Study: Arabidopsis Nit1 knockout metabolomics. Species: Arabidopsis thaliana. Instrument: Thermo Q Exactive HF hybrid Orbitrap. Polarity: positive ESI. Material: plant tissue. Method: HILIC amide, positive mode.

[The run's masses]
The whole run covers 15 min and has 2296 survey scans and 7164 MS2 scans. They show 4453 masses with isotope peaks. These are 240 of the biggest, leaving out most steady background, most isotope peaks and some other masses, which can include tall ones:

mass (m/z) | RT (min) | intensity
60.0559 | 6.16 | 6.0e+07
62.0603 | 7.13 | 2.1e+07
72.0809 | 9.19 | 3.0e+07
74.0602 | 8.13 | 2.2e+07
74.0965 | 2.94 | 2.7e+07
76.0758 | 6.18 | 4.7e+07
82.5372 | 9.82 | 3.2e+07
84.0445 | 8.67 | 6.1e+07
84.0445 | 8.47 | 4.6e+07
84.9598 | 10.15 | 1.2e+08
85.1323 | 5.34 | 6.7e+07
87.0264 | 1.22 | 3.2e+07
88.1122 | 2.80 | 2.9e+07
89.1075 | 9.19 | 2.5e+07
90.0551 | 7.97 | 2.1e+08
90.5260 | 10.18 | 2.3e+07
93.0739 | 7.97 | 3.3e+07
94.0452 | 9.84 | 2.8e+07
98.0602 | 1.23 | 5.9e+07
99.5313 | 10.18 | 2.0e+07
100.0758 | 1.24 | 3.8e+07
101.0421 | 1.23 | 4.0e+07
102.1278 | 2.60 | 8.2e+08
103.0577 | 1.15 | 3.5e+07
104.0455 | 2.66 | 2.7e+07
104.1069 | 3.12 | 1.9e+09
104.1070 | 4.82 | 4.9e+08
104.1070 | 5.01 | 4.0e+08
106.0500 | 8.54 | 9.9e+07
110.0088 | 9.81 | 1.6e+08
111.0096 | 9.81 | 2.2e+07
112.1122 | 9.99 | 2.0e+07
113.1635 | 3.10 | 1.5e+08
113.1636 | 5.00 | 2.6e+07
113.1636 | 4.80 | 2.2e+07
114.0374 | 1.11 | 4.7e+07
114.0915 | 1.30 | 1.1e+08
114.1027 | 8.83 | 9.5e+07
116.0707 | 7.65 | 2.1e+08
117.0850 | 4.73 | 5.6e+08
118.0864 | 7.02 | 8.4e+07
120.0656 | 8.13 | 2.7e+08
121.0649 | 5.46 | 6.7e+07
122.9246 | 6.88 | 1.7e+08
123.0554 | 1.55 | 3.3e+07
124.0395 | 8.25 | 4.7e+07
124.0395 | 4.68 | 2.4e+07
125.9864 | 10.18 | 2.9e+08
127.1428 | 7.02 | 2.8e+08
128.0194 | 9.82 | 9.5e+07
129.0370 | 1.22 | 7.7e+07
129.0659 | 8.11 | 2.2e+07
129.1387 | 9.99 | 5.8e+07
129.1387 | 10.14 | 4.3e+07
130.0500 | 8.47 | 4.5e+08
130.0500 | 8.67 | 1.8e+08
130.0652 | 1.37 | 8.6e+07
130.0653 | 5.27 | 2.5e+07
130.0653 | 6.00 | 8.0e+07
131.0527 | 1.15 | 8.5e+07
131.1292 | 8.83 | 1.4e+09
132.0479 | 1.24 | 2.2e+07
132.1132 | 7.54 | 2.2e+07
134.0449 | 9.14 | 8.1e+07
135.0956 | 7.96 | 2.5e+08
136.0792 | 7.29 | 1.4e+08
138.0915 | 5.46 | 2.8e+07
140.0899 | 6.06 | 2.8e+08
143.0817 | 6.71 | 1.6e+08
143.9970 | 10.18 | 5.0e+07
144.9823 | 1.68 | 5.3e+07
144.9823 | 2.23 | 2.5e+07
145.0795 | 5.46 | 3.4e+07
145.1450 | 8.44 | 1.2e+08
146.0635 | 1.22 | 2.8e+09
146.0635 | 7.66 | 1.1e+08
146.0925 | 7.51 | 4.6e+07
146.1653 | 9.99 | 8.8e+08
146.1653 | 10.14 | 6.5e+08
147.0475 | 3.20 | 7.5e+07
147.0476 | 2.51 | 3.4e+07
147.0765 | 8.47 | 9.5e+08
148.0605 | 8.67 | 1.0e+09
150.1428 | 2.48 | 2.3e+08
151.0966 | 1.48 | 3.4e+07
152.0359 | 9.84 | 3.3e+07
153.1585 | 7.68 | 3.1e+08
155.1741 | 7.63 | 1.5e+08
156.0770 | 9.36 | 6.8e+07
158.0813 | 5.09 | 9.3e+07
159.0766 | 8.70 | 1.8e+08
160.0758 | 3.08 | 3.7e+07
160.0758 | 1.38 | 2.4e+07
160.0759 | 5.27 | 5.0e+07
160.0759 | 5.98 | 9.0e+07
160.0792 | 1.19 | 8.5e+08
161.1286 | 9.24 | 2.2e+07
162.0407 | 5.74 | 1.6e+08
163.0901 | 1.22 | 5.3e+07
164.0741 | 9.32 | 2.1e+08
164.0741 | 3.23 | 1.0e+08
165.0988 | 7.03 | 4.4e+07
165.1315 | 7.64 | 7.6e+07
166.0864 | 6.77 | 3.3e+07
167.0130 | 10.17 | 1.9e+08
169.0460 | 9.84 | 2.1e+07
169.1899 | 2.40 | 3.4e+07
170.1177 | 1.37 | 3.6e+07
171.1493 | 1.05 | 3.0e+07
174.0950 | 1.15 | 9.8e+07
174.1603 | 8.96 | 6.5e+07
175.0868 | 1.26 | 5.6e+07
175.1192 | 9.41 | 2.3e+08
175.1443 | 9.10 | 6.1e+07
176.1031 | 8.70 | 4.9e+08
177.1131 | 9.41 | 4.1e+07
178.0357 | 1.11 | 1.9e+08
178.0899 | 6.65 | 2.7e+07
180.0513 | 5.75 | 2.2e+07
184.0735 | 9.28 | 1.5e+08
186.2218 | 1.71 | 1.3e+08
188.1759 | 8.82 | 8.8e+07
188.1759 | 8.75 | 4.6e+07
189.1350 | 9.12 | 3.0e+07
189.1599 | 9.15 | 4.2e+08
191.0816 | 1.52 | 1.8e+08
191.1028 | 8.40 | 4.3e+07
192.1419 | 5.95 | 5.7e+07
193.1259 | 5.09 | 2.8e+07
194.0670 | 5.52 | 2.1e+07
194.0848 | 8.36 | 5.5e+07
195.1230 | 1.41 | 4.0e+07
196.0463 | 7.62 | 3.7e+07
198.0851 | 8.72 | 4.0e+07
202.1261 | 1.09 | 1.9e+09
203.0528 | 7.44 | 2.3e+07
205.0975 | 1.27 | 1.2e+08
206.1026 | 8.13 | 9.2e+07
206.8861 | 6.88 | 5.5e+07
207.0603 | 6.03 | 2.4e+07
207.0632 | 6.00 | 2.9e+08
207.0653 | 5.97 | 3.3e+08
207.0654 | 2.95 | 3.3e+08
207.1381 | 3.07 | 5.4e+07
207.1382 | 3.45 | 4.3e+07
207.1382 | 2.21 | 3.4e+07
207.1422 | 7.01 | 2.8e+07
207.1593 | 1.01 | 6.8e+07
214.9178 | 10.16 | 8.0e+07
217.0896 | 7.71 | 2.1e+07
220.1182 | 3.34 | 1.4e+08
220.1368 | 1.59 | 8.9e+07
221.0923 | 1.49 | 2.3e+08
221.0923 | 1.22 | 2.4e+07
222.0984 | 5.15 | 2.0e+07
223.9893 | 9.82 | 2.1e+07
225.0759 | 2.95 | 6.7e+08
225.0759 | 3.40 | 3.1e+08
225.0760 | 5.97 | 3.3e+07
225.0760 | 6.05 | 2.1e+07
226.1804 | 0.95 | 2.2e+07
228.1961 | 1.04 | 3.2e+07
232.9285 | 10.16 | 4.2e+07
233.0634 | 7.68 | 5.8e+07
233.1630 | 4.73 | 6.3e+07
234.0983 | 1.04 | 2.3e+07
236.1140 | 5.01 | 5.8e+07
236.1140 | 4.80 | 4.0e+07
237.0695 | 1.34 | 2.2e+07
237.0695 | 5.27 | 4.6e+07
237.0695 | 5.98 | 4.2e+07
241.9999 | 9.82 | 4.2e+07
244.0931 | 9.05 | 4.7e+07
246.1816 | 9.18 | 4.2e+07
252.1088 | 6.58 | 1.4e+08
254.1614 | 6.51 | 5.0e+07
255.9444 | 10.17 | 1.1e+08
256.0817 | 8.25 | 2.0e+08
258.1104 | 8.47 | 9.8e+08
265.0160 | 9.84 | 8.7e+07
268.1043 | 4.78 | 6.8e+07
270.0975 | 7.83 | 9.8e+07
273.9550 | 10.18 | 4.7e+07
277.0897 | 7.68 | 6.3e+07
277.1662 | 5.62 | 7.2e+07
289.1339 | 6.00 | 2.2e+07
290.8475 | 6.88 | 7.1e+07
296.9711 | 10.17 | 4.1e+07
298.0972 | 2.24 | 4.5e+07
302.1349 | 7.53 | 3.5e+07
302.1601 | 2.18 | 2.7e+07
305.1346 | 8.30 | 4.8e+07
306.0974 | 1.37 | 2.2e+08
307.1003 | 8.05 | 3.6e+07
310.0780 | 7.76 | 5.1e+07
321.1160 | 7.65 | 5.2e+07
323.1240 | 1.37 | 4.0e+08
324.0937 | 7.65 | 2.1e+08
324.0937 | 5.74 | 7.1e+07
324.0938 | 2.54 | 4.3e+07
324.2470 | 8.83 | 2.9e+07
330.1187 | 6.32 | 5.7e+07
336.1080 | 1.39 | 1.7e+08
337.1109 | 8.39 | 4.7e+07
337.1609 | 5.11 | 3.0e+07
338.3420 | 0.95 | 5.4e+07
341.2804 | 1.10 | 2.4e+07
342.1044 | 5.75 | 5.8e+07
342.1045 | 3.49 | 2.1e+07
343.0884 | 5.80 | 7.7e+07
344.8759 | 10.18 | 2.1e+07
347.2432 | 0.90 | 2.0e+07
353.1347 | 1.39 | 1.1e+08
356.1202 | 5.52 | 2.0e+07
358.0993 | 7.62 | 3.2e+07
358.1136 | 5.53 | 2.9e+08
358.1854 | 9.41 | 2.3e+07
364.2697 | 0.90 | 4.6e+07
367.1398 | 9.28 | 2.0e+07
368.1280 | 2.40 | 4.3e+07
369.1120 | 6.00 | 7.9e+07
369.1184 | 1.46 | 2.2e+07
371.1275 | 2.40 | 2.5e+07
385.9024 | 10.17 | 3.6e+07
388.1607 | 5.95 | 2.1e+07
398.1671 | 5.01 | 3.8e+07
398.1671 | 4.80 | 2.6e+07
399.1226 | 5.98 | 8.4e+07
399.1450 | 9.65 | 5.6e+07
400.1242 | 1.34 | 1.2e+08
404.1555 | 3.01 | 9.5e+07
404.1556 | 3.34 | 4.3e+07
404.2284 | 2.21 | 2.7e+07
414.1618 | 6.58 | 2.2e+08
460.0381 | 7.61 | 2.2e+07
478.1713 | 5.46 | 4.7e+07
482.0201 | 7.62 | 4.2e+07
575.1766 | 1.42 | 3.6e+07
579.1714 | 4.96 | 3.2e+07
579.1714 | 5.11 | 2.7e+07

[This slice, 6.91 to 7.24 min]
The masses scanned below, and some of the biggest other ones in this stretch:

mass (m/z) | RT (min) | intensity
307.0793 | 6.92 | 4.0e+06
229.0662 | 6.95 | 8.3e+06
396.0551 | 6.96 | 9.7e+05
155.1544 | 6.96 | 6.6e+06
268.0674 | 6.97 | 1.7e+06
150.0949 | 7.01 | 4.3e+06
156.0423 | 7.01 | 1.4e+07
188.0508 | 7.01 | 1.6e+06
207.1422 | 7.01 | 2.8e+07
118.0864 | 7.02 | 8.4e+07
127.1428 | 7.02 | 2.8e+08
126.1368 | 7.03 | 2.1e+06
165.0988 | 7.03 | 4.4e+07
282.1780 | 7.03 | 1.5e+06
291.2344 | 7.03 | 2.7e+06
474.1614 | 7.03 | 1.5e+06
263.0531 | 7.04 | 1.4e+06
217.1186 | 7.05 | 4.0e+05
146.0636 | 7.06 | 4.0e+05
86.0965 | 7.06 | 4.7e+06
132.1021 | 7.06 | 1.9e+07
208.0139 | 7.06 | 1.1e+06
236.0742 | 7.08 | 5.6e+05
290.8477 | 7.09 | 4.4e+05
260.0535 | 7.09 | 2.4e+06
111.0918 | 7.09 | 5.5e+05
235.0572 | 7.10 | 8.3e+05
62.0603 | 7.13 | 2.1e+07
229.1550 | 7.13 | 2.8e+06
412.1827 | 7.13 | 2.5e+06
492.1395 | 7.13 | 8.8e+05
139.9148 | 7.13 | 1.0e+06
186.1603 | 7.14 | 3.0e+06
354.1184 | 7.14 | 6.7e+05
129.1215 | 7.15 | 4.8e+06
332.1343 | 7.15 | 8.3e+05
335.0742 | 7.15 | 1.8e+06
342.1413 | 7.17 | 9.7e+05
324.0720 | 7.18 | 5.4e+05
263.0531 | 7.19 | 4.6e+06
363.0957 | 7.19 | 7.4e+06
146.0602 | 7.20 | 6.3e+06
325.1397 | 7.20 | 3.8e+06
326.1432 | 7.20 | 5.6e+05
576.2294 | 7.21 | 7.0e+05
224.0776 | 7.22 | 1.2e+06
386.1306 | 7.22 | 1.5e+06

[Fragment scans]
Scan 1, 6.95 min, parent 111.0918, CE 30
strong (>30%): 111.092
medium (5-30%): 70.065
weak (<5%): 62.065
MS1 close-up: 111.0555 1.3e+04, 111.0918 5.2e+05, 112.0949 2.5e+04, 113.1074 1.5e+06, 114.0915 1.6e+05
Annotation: Composition C6H11N2+; not identified further. This scan alone may not settle the call. Confidence 0.97.
Peak formulas, by exact mass: 70.065 C4H8N+ (loss of C2H3N); 111.092 C6H11N2+ (precursor)

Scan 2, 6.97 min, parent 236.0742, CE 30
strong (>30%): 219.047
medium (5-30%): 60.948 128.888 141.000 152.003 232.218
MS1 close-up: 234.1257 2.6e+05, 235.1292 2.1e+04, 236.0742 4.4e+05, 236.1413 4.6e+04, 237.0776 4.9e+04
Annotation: Ion formula probably C12H14NO2S+. Confidence 0.85.
Peak formulas, by exact mass: 141.000 C6H5O2S+ (loss of C6H9N); 219.047 C12H11O2S+ (loss of NH3)

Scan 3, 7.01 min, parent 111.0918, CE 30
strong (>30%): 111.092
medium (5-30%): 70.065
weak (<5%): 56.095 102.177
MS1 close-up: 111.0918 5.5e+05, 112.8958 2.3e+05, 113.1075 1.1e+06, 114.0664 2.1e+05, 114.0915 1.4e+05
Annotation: Composition C6H11N2+; not identified further. This scan alone may not settle the call. Confidence 0.97.
Peak formulas, by exact mass: 70.065 C4H8N+ (loss of C2H3N); 111.092 C6H11N2+ (precursor)

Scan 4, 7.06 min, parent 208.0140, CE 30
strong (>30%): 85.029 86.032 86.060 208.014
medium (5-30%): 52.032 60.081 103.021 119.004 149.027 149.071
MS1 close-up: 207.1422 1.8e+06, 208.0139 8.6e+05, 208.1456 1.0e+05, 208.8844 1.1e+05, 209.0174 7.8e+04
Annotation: No confident match or formula.

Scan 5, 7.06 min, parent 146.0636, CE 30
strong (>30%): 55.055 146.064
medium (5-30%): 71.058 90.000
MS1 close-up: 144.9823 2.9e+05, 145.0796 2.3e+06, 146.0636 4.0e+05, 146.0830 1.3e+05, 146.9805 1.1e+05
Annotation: Ion C6H12NOS+, likely [M+H]+ of C6H11NOS; structure open. Confidence 0.87.
Peak formulas, by exact mass: 55.055 C4H7+ (loss of C2H5NOS); 90.000 C2H4NOS+ (loss of C4H8); 146.064 C6H12NOS+ (precursor)

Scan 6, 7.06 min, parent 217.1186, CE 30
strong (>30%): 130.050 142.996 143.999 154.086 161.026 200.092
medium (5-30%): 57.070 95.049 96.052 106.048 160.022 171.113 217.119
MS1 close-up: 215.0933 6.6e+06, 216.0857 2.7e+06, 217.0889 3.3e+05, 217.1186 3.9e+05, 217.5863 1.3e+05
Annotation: Ion C9H17N2O4+, likely [M+H]+ of C9H16N2O4; structure open. Confidence 0.97. The spectrum may be mixed.
Peak formulas, by exact mass: 57.070 C4H9+; 95.049 C6H7O+; 130.050 C5H8NO3+ (loss of C4H9NO); 154.086 C8H12NO2+ (loss of CH5NO2); 171.113 C8H15N2O2+ (loss of CH2O2); 200.092 C9H14NO4+ (loss of NH3); 217.119 C9H17N2O4+ (precursor)
Chance of each structure for C9H16N2O4 [M+H]+: CC(=O)C(C)NC(CCC(N)=O)C(=O)O (in silico), p=8%; 5-amino-5-oxo-2-(1-oxobutan-2-ylamino)pentanoic acid, CCC(C=O)NC(CCC(N)=O)C(=O)O, p=7%; 5-amino-2-morpholin-4-yl-5-oxopentanoic acid, NC(=O)CCC(C(=O)O)N1CCOCC1, p=4%; butyrylglutamine, CCCC(=O)NC(CCC(N)=O)C(=O)O, p=4%; not listed, p=77%

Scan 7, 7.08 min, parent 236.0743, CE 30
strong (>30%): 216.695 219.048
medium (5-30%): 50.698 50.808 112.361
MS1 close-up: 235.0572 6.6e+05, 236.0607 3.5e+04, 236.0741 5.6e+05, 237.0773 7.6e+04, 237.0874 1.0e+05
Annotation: Likely Diphenylsulfone, O=S(=O)(c1ccccc1)c1ccccc1 (C12H10O2S, [M+NH4]+). This scan alone may not settle the call. Confidence 0.89.
Peak formulas, by exact mass: 219.048 C12H11O2S+ (loss of NH3)
Chance of each structure for C12H10O2S [M+NH4]+: Diphenylsulfone, O=S(=O)(c1ccccc1)c1ccccc1, p=89%; not listed, p=11%

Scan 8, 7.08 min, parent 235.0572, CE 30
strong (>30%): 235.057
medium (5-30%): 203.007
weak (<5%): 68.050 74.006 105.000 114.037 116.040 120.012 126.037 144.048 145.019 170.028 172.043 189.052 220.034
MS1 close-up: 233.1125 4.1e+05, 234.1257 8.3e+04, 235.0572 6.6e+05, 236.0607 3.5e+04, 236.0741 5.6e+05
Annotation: Mass differences fit CH2O2 to 189.052.

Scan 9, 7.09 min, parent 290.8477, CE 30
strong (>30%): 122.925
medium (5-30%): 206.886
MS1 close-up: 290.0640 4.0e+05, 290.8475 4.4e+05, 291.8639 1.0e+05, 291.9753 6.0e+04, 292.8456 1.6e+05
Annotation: Reads as inorganic or metal-containing ion. This scan alone may not settle the call. Confidence 0.78.

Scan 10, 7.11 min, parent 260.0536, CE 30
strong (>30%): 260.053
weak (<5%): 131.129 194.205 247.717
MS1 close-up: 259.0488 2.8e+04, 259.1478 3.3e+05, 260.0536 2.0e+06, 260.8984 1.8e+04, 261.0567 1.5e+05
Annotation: Ion formula probably C11H11NNaO5+. This ion alone may not settle the call.

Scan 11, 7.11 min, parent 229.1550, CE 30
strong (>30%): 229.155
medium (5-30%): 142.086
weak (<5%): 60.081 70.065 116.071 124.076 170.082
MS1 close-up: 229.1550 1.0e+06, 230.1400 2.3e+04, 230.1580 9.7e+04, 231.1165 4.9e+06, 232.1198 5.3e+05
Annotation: [M]+ of C11H21N2O3; best candidate, uncertain: Tmap, CC(C(=O)N1CCCC1C(=O)[O-])[N+](C)(C)C. Confidence 0.70. Likely class: Carboxylic acids and derivatives.
Peak formulas, by exact mass: 60.081 C3H10N+; 70.065 C4H8N+; 116.071 C5H10NO2+; 124.076 C7H10NO+; 142.086 C7H12NO2+ (loss of C4H9NO); 170.082 C8H12NO3+ (loss of C3H9N); 229.155 C11H21N2O3+ (precursor)
Chance of each structure for C11H20N2O3 [M]+: Tmap, CC(C(=O)N1CCCC1C(=O)[O-])[N+](C)(C)C, p=70%; not listed, p=30%

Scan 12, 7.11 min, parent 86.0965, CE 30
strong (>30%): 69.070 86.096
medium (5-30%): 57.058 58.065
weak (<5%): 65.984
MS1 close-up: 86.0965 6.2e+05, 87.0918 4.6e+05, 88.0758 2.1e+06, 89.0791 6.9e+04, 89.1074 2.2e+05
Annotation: Ion C5H12N+, likely [M+H]+ of C5H11N; structure open. Confidence 0.81.
Peak formulas, by exact mass: 58.065 C3H8N+ (loss of C2H4); 69.070 C5H9+ (loss of NH3); 86.096 C5H12N+ (precursor)

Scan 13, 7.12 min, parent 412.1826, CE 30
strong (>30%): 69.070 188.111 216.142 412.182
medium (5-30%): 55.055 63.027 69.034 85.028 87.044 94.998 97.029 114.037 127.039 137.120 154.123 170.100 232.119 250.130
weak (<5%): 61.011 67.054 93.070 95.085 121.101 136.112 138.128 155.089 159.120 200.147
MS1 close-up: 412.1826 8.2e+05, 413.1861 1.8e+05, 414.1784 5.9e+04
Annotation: Ion C17H34NO6S2+, likely [M+H]+ of C17H33NO6S2; structure open. Confidence 0.78.
Peak formulas, by exact mass: 55.055 C4H7+; 61.011 C2H5S+; 63.027 C2H7S+; 67.054 C5H7+; 69.034 C4H5O+; 69.070 C5H9+; 85.028 C4H5O2+; 87.044 C4H7O2+; 93.070 C7H9+; 95.085 C7H11+; 97.029 C5H5O2+; 114.037 C5H8NS+; 121.101 C9H13+; 127.039 C6H7O3+; 136.112 C9H14N+; 138.128 C9H16N+; 154.123 C9H16NO+; 155.089 C9H15S+; 159.120 C9H19S+; 170.100 C9H16NS+; 188.111 C9H18NOS+; 200.147 C11H22NS+; 216.142 C11H22NOS+; 232.119 C11H22NS2+; 250.130 C11H24NOS2+; 412.182 C17H34NO6S2+ (precursor)
Chance of each structure for C17H33NO6S2 [M+H]+: CCSCCCCCCCCC(=NO)SC1OC(CO)C(O)C(O)C1O (in silico), p=13%; not listed, p=87%

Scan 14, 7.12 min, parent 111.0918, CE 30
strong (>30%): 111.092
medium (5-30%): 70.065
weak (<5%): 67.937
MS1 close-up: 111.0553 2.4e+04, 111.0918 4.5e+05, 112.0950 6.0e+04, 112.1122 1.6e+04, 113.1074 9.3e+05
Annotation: Composition C6H11N2+; not identified further. This scan alone may not settle the call. Confidence 0.97.
Peak formulas, by exact mass: 70.065 C4H8N+ (loss of C2H3N); 111.092 C6H11N2+ (precursor)

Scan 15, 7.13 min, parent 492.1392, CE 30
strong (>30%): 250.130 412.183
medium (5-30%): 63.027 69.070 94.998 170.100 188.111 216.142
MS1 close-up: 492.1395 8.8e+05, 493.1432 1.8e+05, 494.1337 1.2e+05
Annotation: Ion C17H34NO9S3+, likely [M+H]+ of C17H33NO9S3; structure open. Confidence 0.83.
Peak formulas, by exact mass: 63.027 C2H7S+; 69.070 C5H9+; 170.100 C9H16NS+; 188.111 C9H18NOS+; 216.142 C11H22NOS+; 412.183 C17H34NO6S2+ (loss of SO3)

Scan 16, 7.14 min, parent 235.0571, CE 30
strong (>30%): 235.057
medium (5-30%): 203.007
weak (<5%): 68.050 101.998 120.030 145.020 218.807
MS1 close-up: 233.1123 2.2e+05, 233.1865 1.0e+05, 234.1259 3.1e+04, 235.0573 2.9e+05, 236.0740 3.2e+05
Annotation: Ranked ion formulas (unconfirmed): C8H15N2O2S2+ 0.13.

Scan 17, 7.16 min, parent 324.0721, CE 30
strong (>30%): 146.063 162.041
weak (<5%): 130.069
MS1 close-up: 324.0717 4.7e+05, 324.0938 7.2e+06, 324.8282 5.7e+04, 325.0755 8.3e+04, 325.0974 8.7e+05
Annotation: Ranked ion formulas (unconfirmed): C15H18NO3S2+ 0.51. Top candidate: [M+H]+ of C15H17NO3S2. Under C15H18NO3S2+: assigned ions: 162.041 C6H12NS2+, 146.063 C6H12NOS+, 130.069 C6H12NS+. The spectrum may be mixed.

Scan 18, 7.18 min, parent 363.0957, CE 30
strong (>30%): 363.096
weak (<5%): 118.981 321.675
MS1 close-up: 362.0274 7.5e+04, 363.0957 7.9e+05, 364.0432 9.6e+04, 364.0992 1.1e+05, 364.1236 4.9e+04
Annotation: Ion formula probably C15H20KN2O6+. This ion alone may not settle the call.

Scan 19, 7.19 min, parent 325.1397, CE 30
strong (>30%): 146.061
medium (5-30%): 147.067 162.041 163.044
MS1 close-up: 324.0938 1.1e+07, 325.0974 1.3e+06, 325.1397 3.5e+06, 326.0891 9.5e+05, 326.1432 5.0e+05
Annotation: Composition C15H21N2O6+; not identified further. This scan alone may not settle the call. Confidence 0.93.
Peak formulas, by exact mass: 146.061 C9H8NO+; 162.041 C5H8NO5+
Chance of each structure for C15H17NO6 [M+NH4]+: beta-glucosyl-8-hydroxyquinoline, OCC1OC(Oc2cccc3cccnc23)C(O)C(O)C1O, p=11%; not listed, p=89%

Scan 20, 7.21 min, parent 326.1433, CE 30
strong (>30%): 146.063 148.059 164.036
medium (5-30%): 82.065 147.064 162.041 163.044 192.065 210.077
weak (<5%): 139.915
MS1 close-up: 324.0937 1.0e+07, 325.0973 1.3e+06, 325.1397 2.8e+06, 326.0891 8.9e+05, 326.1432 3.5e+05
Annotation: Composition C15H21N2O6+; not identified further. What was isolated is the M+1 isotope of that ion. The spectrum may be mixed.

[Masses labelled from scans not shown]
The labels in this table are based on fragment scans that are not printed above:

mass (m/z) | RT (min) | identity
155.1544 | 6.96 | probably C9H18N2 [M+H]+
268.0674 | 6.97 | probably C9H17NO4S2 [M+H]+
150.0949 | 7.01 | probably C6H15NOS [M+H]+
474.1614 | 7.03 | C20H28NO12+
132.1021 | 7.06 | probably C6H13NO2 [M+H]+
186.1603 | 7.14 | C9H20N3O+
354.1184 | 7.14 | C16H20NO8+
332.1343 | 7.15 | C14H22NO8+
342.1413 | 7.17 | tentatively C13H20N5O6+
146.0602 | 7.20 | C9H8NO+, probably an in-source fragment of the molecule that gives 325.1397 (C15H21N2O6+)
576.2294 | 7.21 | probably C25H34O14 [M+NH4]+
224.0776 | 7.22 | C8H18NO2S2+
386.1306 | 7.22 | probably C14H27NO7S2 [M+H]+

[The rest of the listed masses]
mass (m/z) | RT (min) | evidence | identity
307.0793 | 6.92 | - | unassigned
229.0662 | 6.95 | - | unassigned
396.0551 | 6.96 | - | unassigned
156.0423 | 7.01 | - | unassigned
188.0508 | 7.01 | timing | probably [M+K]+ of the molecule that gives 150.0949 (C6H15NOS)
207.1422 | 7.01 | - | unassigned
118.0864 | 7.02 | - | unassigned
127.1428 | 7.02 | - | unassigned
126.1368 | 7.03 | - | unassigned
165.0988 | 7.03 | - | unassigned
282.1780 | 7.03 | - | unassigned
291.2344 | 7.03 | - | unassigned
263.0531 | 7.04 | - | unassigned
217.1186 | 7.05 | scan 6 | probably C9H16N2O4 [M+H]+ (the spectrum may be mixed)
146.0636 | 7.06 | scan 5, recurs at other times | probably C6H11NOS [M+H]+ (perhaps background, or a peak's tail)
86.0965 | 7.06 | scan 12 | probably C5H11N [M+H]+
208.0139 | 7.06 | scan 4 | unassigned
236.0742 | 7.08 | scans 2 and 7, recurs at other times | likely Diphenylsulfone, C12H10O2S [M+NH4]+, usually a lab contaminant (perhaps background, or a peak's tail)
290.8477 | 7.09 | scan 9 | probably an inorganic or metal-containing ion
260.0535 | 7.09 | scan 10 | tentatively C11H11NNaO5+
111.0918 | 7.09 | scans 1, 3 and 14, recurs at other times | probably C6H11N2+ (perhaps background, or a peak's tail)
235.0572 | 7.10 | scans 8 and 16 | unassigned
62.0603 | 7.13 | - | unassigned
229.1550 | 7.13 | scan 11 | tentatively Tmap, C11H21N2O3 [M]+
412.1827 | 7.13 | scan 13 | probably C17H33NO6S2 [M+H]+
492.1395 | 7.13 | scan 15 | probably C17H33NO9S3 [M+H]+
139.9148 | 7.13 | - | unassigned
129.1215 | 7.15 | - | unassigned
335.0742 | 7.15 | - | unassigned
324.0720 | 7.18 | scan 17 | unassigned
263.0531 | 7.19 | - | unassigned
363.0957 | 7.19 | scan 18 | tentatively C15H20KN2O6+
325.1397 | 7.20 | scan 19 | probably C15H21N2O6+
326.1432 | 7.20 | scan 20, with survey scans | probably an isotope peak of 325.1397

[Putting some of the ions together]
- At 7.01 min, 2 masses probably come from one molecule, C6H15NOS: 150.0949 [M+H]+ and 188.0508 [M+K]+.